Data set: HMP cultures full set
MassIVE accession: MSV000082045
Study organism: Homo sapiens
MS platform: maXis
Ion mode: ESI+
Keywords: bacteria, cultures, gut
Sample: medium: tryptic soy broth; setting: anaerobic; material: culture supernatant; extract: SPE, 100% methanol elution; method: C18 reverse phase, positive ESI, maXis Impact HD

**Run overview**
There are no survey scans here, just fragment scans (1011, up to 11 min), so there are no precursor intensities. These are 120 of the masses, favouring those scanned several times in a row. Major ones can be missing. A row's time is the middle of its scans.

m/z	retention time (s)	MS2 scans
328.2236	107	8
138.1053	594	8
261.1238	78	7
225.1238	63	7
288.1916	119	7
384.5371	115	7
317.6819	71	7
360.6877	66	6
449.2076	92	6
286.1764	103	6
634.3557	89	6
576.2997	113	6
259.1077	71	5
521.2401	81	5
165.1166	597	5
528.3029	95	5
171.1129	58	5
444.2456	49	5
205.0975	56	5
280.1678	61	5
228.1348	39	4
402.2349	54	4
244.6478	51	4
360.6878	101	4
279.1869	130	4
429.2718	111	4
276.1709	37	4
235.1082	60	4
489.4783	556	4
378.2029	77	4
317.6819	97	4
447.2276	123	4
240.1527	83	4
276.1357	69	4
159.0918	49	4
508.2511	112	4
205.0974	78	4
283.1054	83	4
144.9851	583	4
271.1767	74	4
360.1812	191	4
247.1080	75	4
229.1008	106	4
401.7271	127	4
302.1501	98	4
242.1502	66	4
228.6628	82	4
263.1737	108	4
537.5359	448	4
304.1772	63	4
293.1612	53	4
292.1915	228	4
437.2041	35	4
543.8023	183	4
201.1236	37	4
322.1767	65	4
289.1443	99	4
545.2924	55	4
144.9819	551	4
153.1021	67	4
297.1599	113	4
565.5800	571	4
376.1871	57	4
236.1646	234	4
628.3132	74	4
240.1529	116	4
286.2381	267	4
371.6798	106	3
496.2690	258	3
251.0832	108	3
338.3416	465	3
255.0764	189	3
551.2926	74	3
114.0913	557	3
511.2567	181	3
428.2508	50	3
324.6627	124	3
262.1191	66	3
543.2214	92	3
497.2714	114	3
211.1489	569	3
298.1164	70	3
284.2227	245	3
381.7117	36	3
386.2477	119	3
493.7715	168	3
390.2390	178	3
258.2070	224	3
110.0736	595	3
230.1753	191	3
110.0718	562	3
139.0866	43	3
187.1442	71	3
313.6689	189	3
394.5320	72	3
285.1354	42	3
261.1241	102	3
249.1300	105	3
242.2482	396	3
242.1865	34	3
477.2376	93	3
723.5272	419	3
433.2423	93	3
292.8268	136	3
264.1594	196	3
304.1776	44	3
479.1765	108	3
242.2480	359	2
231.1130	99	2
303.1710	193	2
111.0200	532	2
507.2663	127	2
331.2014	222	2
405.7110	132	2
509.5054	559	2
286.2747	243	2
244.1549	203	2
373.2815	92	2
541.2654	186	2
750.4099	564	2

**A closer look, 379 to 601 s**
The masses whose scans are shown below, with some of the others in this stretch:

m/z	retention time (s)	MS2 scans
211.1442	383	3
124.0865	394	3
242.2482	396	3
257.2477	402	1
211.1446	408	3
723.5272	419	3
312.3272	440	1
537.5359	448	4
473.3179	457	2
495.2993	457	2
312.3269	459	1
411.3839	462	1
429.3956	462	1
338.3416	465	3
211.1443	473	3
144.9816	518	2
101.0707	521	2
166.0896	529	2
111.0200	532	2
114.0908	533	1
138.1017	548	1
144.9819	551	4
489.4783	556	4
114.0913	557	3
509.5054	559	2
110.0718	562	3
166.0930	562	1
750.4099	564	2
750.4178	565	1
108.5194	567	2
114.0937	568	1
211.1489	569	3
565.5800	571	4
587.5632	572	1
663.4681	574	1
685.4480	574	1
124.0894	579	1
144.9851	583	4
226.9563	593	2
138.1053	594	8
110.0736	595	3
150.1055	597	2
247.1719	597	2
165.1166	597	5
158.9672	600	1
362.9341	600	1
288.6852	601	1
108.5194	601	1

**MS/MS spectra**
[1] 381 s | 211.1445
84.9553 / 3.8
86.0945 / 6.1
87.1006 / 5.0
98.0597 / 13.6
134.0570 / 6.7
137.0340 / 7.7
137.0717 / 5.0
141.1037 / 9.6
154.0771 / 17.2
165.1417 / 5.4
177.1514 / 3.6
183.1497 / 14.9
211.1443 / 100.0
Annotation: The ion is C11H19N2O2+.

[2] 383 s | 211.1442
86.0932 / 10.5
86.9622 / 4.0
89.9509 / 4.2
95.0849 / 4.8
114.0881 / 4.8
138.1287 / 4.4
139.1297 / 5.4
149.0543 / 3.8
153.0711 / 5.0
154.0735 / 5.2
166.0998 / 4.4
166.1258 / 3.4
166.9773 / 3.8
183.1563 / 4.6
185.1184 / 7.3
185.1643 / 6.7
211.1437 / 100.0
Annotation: Tentative composition C11H19N2O2+.

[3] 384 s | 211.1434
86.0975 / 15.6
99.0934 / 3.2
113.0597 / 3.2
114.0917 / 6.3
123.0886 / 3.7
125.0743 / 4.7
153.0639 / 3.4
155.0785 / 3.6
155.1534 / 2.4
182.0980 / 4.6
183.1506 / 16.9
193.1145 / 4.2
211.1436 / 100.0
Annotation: C11H19N2O2+; most likely C11H18N2O2 as [M+H]+. No structure assigned.

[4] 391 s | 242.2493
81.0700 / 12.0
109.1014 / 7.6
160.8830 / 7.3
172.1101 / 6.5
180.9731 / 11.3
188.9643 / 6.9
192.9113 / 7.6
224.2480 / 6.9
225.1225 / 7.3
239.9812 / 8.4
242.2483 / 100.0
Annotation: Tentative composition C15H32NO+. This scan alone may not settle the call.

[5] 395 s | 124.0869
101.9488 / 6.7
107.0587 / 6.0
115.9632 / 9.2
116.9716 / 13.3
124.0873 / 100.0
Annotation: Likely inorganic or metal-containing ion. (p = 0.80)

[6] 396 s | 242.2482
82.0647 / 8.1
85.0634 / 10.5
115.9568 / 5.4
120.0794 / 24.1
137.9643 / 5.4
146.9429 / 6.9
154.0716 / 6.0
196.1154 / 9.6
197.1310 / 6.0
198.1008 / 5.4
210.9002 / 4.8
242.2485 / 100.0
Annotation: Tentative composition C15H32NO+. This scan alone may not settle the call.

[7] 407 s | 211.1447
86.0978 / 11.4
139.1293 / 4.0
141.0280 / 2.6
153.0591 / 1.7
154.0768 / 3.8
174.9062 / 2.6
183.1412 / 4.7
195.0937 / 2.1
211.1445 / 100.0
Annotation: The ion is C11H19N2O2+. This scan alone may not settle the call.

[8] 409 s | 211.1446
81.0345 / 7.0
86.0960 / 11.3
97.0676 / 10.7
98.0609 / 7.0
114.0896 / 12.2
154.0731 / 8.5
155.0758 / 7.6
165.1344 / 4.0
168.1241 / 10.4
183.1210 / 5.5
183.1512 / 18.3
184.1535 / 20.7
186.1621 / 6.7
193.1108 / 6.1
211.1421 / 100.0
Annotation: The ion is C11H19N2O2+.

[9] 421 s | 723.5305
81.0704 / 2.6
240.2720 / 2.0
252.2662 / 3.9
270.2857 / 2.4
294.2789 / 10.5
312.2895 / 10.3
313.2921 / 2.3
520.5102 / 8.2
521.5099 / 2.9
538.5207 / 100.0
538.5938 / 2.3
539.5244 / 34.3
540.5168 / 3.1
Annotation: Tentative formulas, best first: C44H71N2O6+ 0.11; C37H76N2O9P+ 0.10. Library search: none.

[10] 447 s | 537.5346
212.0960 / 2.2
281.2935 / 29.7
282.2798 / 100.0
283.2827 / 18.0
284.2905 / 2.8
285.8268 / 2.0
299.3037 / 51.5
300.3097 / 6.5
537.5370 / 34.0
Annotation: [M+H]+ of C34H68N2O2; a weak lead is N-[2-(hexadecanoylamino)ethyl]hexadecanamide, CCCCCCCCCCCCCCCC(=O)NCCNC(=O)CCCCCCCCCCCCCCC or something close to it. (p = 0.67). Class: Fatty Acyls.
Fragment ions:
- m/z 281.2935 C18H37N2+
- m/z 282.2798 C18H36NO+
- m/z 299.3037 C18H39N2O+
- m/z 537.5370 C34H69N2O2+ precursor

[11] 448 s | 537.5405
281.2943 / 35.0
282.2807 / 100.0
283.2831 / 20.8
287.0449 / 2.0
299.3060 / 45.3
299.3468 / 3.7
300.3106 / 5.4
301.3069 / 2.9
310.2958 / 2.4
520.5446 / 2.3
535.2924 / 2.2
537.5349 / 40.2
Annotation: C34H69N2O2+; most likely C34H68N2O2 as [M+H]+. No structure assigned. (p = 0.87). Class: Fatty Acyls.
Fragment ions:
- m/z 281.2943 C18H37N2+
- m/z 282.2807 C18H36NO+
- m/z 299.3060 C18H39N2O+
- m/z 537.5349 C34H69N2O2+ precursor
Possible structures for C34H68N2O2 [M+H]+ (probability):
- N-[2-(hexadecanoylamino)ethyl]hexadecanamide, CCCCCCCCCCCCCCCC(=O)NCCNC(=O)CCCCCCCCCCCCCCC (0.57)
- other (0.43)

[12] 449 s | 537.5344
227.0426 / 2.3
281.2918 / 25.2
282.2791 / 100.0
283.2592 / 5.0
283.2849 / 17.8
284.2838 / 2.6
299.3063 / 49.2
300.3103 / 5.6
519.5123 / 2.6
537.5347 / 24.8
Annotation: [M+H]+ of C34H68N2O2; a weak lead is N-[2-(hexadecanoylamino)ethyl]hexadecanamide, CCCCCCCCCCCCCCCC(=O)NCCNC(=O)CCCCCCCCCCCCCCC or something close to it. (p = 0.67). Class: Fatty Acyls.
Fragment ions:
- m/z 282.2791 C18H36NO+
- m/z 299.3063 C18H39N2O+
- m/z 537.5347 C34H69N2O2+ precursor

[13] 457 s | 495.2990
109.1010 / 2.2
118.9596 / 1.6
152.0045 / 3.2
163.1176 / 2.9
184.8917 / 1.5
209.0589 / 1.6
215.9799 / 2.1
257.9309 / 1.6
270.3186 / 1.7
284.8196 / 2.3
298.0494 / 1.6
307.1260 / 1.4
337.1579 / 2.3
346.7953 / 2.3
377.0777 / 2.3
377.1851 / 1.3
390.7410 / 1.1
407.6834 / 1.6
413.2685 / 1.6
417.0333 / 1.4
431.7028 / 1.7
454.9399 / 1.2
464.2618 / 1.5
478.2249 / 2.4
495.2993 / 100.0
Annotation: The ion is C29H45NaO3P+. This ion alone may not settle the call.

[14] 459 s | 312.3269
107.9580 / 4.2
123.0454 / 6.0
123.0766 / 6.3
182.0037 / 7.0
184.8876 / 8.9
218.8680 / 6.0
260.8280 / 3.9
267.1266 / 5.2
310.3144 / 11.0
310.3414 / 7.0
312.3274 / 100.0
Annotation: Tentative composition C20H42NO+. This scan alone may not settle the call.

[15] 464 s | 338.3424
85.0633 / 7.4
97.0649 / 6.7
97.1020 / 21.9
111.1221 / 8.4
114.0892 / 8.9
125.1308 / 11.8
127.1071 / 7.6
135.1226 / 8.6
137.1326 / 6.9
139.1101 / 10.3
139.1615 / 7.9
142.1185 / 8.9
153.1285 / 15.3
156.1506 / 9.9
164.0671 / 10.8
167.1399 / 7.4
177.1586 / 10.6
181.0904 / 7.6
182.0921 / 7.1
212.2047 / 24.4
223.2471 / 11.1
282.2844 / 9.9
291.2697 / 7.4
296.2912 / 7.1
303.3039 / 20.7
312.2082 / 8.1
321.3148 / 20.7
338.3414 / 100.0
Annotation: The ion is C22H44NO+.

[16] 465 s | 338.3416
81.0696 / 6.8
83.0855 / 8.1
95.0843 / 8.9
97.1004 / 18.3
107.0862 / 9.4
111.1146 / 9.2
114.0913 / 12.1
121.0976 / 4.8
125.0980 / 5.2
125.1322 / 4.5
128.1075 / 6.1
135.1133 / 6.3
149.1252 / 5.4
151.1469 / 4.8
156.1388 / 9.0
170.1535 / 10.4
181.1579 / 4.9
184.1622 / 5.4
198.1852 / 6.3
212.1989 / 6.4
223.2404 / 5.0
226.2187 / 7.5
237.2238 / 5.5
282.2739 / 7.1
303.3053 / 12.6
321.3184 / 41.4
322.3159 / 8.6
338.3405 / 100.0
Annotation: The ion is C22H44NO+. (p = 1.00). Class: Fatty Acyls.
Fragment ions:
- m/z 81.0696 C6H9+
- m/z 83.0855 C6H11+
- m/z 95.0843 C7H11+
- m/z 97.1004 C7H13+
- m/z 107.0862 C8H11+
- m/z 114.0913 C6H12NO+
- m/z 125.1322 C9H17+
- m/z 128.1075 C7H14NO+
- m/z 151.1469 C11H19+
- m/z 156.1388 C9H18NO+
- m/z 170.1535 C10H20NO+
- m/z 181.1579 C12H21O+
- m/z 198.1852 C12H24NO+
- m/z 223.2404 C16H31+
- m/z 303.3053 C22H39+ loss of H2O + NH3
- m/z 338.3405 C22H44NO+ precursor

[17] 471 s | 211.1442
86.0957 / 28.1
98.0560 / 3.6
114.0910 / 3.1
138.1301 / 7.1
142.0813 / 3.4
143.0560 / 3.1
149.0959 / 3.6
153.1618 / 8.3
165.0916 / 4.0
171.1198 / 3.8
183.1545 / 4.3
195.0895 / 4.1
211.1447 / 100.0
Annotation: C11H19N2O2+; most likely C11H18N2O2 as [M+H]+. No structure assigned. (p = 0.88). Class: Carboxylic acids and derivatives.
Fragment ions:
- m/z 86.0957 C5H12N+
- m/z 114.0910 C6H12NO+ loss of C5H7NO
- m/z 149.0959 C10H13O+ loss of CH6N2O
- m/z 165.0916 C10H13O2+ loss of CH6N2
- m/z 211.1447 C11H19N2O2+ precursor
Possible structures for C11H18N2O2 [M+H]+ (probability):
- Cyclo(proline-leucine), CC(C)CC1NC(=O)C2CCCN2C1=O (0.21)
- CCCCC1NC(=O)C2CCCN2C1=O (0.05)
- other (0.74)

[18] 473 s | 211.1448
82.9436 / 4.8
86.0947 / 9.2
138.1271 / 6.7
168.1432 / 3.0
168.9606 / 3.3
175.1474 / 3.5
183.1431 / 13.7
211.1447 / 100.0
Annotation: Tentative composition C11H19N2O2+.

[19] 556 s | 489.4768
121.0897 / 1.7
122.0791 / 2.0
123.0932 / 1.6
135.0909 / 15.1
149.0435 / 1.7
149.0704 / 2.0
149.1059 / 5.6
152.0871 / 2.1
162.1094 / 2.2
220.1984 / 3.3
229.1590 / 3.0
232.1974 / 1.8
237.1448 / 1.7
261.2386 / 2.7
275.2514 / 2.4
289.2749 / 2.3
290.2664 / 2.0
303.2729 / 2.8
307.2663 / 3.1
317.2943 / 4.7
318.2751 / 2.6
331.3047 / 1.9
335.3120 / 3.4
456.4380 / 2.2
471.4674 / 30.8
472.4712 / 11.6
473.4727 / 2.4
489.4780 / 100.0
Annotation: Precursor loses H2O to 471.4674. Tentative formulas, best first: C32H61N2O+ 0.92. If right, neutral C32H60N2O, [M+H]+. Assuming C32H61N2O+: assigned product ions: 471.4674 C32H59N2+, 317.2943 C21H37N2+, 229.1590 C16H21O+, 135.0909 C8H11N2+. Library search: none.

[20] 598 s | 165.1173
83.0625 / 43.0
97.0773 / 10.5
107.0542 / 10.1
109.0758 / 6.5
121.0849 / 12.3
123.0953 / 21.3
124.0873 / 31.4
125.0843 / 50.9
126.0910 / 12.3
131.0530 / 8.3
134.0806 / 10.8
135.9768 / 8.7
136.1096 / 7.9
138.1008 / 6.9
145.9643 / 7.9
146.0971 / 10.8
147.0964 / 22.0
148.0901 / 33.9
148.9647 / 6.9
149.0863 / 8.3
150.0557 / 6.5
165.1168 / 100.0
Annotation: The ion at 83.0625 would be the monomer if this is a proton-bound dimer. Precursor loses NH3 to 148.0901. No confident formula. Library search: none.

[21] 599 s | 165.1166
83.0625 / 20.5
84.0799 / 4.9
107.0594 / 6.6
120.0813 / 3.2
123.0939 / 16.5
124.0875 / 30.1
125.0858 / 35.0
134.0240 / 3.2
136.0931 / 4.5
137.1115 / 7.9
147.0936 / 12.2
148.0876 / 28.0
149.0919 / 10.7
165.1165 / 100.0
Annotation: The ion at 83.0625 would be the monomer if this is a proton-bound dimer. Low-mass fragments fit 120.0813 C8H10N+. No confident formula. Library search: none.

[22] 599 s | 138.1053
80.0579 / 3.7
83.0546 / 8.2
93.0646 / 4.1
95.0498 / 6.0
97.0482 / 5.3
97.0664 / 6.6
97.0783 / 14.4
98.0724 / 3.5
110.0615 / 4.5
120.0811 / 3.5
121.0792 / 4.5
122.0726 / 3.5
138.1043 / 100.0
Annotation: Precursor loses NH3 to 121.0792. Low-mass fragments fit 95.0498 C6H7O+. No confident formula. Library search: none.

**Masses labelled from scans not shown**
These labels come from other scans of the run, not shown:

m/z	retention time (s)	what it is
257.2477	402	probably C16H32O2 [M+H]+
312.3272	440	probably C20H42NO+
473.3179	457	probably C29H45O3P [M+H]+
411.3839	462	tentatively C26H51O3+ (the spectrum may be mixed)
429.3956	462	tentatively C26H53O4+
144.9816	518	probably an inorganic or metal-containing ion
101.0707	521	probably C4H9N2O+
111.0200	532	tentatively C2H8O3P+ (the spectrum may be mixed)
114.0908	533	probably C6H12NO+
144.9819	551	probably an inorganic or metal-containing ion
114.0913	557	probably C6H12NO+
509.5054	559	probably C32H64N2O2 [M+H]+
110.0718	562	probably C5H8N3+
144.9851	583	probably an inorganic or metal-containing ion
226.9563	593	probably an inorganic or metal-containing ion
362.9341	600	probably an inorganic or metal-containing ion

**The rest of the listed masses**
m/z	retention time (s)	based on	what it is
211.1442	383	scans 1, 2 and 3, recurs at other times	probably C11H18N2O2 [M+H]+ (perhaps background, or a peak's tail)
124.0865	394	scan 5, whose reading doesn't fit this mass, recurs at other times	unknown (perhaps background, or a peak's tail)
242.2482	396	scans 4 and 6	tentatively C15H32NO+
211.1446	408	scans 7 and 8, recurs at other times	probably C11H19N2O2+ (perhaps background, or a peak's tail)
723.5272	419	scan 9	unknown
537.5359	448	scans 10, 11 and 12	tentatively N-[2-(hexadecanoylamino)ethyl]hexadecanamide or an isomer, C34H68N2O2 [M+H]+, usually a lab contaminant
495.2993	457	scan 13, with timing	probably [M+Na]+ of the molecule that gives 473.3179 (C29H45O3P)
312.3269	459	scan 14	tentatively C20H42NO+
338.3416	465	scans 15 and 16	probably C22H44NO+
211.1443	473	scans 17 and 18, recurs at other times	probably C11H18N2O2 [M+H]+ (perhaps background, or a peak's tail)
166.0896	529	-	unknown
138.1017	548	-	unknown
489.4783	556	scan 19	unknown
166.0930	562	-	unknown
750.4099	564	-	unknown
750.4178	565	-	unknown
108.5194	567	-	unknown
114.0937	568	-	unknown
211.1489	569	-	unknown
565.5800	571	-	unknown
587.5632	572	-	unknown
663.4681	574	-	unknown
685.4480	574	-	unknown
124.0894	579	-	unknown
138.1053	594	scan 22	unknown
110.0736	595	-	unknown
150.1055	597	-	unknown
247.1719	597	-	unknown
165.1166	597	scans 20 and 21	unknown
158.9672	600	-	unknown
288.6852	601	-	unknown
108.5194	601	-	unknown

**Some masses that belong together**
- At 457 s, 2 masses probably come from one molecule, C29H45O3P: 473.3179 [M+H]+ and 495.2993 [M+Na]+.